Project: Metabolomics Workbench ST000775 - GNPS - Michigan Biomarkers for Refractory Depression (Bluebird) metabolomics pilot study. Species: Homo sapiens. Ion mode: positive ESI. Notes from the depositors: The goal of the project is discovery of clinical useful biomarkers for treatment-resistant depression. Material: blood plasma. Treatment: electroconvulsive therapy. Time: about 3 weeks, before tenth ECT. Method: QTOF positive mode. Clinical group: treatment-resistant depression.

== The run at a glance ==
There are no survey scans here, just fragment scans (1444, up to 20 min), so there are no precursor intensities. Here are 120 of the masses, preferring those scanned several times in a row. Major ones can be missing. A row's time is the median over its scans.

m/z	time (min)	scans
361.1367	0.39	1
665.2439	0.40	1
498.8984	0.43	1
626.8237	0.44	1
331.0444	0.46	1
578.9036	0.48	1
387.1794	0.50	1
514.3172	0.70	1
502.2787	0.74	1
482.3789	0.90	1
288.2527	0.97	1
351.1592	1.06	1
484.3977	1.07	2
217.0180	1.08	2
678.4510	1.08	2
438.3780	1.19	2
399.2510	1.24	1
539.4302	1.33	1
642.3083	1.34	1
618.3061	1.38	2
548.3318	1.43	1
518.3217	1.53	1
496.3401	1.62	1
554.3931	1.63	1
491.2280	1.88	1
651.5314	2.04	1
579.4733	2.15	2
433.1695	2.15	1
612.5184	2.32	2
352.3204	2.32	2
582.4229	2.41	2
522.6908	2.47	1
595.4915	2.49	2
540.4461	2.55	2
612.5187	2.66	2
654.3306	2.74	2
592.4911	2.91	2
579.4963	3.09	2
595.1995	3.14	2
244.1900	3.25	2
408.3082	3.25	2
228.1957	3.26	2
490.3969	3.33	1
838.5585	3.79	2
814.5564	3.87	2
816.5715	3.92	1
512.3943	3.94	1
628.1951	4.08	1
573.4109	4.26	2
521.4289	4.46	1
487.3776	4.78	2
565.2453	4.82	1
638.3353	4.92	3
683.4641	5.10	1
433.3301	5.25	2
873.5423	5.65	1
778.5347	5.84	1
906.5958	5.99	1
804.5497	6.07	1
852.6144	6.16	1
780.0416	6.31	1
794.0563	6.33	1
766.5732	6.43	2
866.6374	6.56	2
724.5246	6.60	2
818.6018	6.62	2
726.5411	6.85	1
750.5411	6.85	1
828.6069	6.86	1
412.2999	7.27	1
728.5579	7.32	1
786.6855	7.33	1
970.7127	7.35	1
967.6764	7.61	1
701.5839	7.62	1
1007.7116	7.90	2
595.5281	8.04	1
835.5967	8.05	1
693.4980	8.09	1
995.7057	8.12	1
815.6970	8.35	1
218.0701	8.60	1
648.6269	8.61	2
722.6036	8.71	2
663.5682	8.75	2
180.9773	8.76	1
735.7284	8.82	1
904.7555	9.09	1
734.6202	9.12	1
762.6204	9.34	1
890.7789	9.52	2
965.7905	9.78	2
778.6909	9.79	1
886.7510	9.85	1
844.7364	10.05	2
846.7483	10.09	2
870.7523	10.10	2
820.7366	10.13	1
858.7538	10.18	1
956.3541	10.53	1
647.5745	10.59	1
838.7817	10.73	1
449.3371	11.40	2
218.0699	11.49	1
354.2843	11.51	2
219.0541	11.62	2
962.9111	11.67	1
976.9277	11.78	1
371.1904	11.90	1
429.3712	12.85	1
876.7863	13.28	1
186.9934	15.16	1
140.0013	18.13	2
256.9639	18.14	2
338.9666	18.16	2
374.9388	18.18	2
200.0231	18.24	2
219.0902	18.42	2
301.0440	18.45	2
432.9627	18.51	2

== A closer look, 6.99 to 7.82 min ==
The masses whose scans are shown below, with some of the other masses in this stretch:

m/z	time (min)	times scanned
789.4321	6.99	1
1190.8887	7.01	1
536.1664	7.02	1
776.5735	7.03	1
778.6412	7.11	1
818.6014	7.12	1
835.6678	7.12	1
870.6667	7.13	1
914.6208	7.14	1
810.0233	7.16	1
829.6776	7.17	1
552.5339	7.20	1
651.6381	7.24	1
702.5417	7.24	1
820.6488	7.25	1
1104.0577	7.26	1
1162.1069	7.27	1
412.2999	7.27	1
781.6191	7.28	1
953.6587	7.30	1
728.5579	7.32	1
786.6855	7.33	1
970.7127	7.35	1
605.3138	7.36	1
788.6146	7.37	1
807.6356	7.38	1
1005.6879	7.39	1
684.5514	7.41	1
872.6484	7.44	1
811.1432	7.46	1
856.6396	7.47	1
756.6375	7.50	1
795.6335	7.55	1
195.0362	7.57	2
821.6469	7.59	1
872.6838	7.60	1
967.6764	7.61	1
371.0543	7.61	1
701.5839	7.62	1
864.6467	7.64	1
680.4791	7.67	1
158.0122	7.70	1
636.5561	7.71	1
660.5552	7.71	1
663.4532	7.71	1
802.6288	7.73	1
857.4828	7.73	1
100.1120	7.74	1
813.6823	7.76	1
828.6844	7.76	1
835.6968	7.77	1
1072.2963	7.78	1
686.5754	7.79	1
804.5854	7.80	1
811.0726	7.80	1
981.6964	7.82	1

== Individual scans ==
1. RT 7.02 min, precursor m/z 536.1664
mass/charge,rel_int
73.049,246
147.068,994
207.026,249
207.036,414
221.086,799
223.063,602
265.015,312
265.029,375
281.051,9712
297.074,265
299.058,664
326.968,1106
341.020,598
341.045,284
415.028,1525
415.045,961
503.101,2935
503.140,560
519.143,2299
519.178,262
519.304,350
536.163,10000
Reads as siloxane background ion.

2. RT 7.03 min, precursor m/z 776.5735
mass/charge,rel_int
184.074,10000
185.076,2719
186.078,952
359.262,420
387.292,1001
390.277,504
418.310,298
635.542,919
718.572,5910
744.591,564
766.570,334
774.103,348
Probably PC 34:1;O, C42H82NO9P, as [M+H]+.
Fragment ions:
718.572 C40H81NO7P+ (C2H2O2 lost)
635.542 C36H76O6P+
390.277 C20H41NO4P+
387.292 C25H39O3+
184.074 C5H15NO4P+

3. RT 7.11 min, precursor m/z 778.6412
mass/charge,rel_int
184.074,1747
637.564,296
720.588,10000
A weak lead: SM 37:1;O3, C42H85N2O7P, [M+NH4]+. This scan alone may not settle the call.
Fragment ions:
720.588 C40H83NO7P+ (C2H6N2 lost)
184.074 C5H15NO4P+

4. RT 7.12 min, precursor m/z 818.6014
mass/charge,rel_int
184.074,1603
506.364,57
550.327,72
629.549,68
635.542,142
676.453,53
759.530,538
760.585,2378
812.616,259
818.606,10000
Tentative composition C48H85NO7P+.

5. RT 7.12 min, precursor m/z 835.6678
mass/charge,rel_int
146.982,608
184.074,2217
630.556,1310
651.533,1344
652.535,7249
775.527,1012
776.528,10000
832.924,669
Tentative composition C49H92N2O6P+. This scan alone may not settle the call.

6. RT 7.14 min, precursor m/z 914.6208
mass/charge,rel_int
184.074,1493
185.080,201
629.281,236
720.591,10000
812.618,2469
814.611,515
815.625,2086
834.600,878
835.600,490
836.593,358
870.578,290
Tentative composition C51H90NNaO9P+. This ion alone may not settle the call.
Fragment ions:
835.600 C50H85NaO6P+ (CH5NO3 lost)

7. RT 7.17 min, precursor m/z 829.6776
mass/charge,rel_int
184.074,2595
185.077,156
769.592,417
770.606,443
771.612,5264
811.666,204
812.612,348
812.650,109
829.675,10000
Tentative composition C47H94N2O7P+.
Fragment ions:
829.675 precursor
770.606 C44H85NO7P+ (C3H9N lost)
184.074 C5H15NO4P+

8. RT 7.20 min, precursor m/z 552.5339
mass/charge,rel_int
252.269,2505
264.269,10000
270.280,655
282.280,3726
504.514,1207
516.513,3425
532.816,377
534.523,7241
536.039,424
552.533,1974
Lipid: Cer 18:1;O2/17:0 (C35H69NO3, [M+H]+).
Fragment ions:
552.533 precursor
534.523 C35H68NO2+ (H2O lost)
516.513 C35H66NO+ (2 H2O lost)
504.514 C34H66NO+ (CH4O2 lost)
282.280 C18H36NO+
270.280 C17H36NO+
264.269 C18H34N+
252.269 C17H34N+

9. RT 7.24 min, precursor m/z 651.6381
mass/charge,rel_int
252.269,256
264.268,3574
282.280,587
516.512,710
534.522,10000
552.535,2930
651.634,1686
Composition C41H83N2O3+; not identified further.

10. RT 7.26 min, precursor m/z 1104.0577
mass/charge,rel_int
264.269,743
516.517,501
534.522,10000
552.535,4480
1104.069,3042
Appears at about the same time as scan 8, and the two masses fit one molecule, C35H69NO3, as [M+H]+ there and [2M+H]+ here. So this ion is probably C70H139N2O6+.

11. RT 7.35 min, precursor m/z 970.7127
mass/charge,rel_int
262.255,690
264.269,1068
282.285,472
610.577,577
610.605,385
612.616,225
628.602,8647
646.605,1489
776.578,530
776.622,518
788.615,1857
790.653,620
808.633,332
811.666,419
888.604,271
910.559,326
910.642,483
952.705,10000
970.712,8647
Neutral losses: H2O to 952.705. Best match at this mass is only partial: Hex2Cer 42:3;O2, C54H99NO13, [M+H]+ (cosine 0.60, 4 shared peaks). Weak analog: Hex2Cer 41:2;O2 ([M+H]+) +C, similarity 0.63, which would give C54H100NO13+.

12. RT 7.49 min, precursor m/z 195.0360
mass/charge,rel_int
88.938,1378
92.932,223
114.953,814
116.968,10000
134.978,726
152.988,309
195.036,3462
Reads as inorganic or metal-containing ion.

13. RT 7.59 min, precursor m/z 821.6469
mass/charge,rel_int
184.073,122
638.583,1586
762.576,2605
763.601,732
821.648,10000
Probably SM 41:2;O2, C46H91N2O6P, as [M+Na]+.
Fragment ions:
821.648 precursor
763.601 C44H85NaO6P+ (C2H6N2 lost)
762.576 C43H82NNaO6P+ (C3H9N lost)

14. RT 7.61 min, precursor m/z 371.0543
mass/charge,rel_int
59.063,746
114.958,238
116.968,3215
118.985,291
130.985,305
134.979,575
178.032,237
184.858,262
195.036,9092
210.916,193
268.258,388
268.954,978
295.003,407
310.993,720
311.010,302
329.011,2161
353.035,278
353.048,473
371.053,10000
Reads as metal adduct ion.

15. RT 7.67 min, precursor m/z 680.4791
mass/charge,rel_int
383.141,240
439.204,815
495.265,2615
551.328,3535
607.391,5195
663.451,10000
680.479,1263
Likely Tris(2,4-di-tert-butylphenyl)phosphate, CC(C)(C)c1ccc(OP(=O)(Oc2ccc(C(C)(C)C)cc2C(C)(C)C)Oc2ccc(C(C)(C)C)cc2C(C)(C)C)c(C(C)(C)C)c1 or a close isomer (C42H63O4P, [M+NH4]+).
Candidates for C42H63O4P [M+NH4]+, with the chance of each:
Tris(2,4-di-tert-butylphenyl)phosphate, CC(C)(C)c1ccc(OP(=O)(Oc2ccc(C(C)(C)C)cc2C(C)(C)C)Oc2ccc(C(C)(C)C)cc2C(C)(C)C)c(C(C)(C)C)c1: 0.36
tris(3,5-ditert-butylphenyl) phosphate, CC(C)(C)c1cc(OP(=O)(Oc2cc(C(C)(C)C)cc(C(C)(C)C)c2)Oc2cc(C(C)(C)C)cc(C(C)(C)C)c2)cc(C(C)(C)C)c1: 0.04
none of these: 0.60
Fragment ions:
680.479 precursor
663.451 C42H64O4P+ (NH3 lost)
607.391 C38H56O4P+ (C4H11N lost)
551.328 C34H48O4P+
495.265 C30H40O4P+
439.204 C26H32O4P+

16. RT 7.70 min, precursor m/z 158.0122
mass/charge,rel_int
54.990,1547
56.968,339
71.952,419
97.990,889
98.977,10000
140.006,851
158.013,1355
Reads as inorganic or metal-containing ion.

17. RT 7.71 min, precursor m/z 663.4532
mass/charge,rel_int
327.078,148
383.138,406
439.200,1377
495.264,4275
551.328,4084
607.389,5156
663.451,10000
Appears at about the same time as scan 15, and together they fit one molecule, C42H63O4P, as [M+NH4]+ there and [M+H]+ here. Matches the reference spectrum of Tris(2,4-di-tert-butylphenyl)phosphate. Formula C42H63O4P, ion [M+H]+, structure CC(C)(C)c1ccc(OP(=O)(Oc2ccc(C(C)(C)C)cc2C(C)(C)C)Oc2ccc(C(C)(C)C)cc2C(C)(C)C)c(C(C)(C)C)c1. Class: Organic acids and derivatives / Organic phosphoric acids and derivatives.
Fragment ions:
663.451 precursor
607.389 C38H56O4P+ (C4H8 lost)
551.328 C34H48O4P+
495.264 C30H40O4P+

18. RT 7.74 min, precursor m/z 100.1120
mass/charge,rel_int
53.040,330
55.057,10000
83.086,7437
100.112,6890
Composition C6H14N+; not identified further.

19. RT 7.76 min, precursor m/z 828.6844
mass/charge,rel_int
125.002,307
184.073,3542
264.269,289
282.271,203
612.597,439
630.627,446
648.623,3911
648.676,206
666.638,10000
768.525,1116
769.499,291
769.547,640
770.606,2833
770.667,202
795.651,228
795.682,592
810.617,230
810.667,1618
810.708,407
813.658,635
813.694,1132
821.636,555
Neutral losses: C6H10O5 to 666.638, C6H12O6 to 648.623.

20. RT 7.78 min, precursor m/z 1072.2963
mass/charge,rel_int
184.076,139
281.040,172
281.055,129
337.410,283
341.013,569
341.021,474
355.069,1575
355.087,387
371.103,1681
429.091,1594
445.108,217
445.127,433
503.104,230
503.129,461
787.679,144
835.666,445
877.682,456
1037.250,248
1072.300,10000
Reads as siloxane background ion. This scan alone may not settle the call.

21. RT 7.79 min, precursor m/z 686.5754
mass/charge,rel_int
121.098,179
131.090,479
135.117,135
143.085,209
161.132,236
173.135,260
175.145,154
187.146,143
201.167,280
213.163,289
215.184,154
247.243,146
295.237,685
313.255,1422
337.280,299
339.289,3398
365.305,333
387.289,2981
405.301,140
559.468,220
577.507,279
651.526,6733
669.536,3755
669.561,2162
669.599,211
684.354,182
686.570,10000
Composition C43H76NO5+; not identified further.

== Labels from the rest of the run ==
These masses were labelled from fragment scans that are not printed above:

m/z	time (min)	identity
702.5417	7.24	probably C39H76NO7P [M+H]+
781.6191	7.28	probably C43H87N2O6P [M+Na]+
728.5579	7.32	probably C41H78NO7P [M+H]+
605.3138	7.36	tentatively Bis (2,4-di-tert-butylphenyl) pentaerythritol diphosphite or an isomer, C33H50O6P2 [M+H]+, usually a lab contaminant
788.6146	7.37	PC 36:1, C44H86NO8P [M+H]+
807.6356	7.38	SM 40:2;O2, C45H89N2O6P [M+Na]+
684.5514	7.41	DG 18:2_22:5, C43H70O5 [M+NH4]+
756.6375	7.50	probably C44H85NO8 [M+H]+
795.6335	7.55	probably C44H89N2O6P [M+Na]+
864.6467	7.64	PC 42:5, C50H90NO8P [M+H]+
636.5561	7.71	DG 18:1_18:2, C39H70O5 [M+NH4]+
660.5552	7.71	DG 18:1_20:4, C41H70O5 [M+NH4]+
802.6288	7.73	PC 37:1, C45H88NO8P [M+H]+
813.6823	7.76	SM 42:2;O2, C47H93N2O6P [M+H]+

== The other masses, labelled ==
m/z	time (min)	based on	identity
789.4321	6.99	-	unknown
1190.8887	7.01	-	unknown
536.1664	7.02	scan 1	probably a siloxane background ion
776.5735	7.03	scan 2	likely PC 34:1;O, C42H82NO9P [M+H]+
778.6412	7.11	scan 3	tentatively SM 37:1;O3, C42H85N2O7P [M+NH4]+
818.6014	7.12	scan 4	tentatively C48H85NO7P+
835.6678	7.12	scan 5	tentatively C49H92N2O6P+
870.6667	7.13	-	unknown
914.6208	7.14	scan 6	tentatively C51H90NNaO9P+
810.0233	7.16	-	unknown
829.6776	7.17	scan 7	tentatively C47H94N2O7P+
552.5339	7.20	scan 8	Cer 18:1;O2/17:0, C35H69NO3 [M+H]+
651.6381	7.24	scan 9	probably C41H83N2O3+
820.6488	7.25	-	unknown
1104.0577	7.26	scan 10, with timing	probably [2M+H]+ of the molecule that gives 552.5339 (Cer 18:1;O2/17:0)
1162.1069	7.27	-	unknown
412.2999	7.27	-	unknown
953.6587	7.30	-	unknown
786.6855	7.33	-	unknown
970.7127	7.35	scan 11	unknown
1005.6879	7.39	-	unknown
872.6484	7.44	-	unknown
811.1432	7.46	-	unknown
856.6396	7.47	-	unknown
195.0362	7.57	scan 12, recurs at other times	probably an inorganic or metal-containing ion (perhaps background, or a peak's tail)
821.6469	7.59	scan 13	likely SM 41:2;O2, C46H91N2O6P [M+Na]+
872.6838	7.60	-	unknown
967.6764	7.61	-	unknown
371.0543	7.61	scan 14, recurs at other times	probably a metal adduct ion (perhaps background, or a peak's tail)
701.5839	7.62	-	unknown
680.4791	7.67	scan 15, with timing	probably [M+NH4]+ of the molecule that gives 663.4532 (putatively Tris(2,4-di-tert-butylphenyl)phosphate), usually a lab contaminant
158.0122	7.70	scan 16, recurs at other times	probably an inorganic or metal-containing ion (perhaps background, or a peak's tail)
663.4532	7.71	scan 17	putatively Tris(2,4-di-tert-butylphenyl)phosphate, C42H63O4P [M+H]+, usually a lab contaminant
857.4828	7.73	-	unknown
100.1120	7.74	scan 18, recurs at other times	probably C6H14N+ (perhaps background, or a peak's tail)
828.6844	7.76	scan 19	unknown
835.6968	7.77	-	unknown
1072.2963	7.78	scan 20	probably a siloxane background ion
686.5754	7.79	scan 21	probably C43H76NO5+
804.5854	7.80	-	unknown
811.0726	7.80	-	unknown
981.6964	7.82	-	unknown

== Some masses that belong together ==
- At 7.20 min, 2 masses probably come from one molecule, Cer 18:1;O2/17:0 (C35H69NO3): 552.5339 [M+H]+ and 1104.0577 [2M+H]+.
- At 7.71 min, 2 masses probably come from one molecule, putatively Tris(2,4-di-tert-butylphenyl)phosphate (C42H63O4P), usually a lab contaminant: 663.4532 [M+H]+ and 680.4791 [M+NH4]+.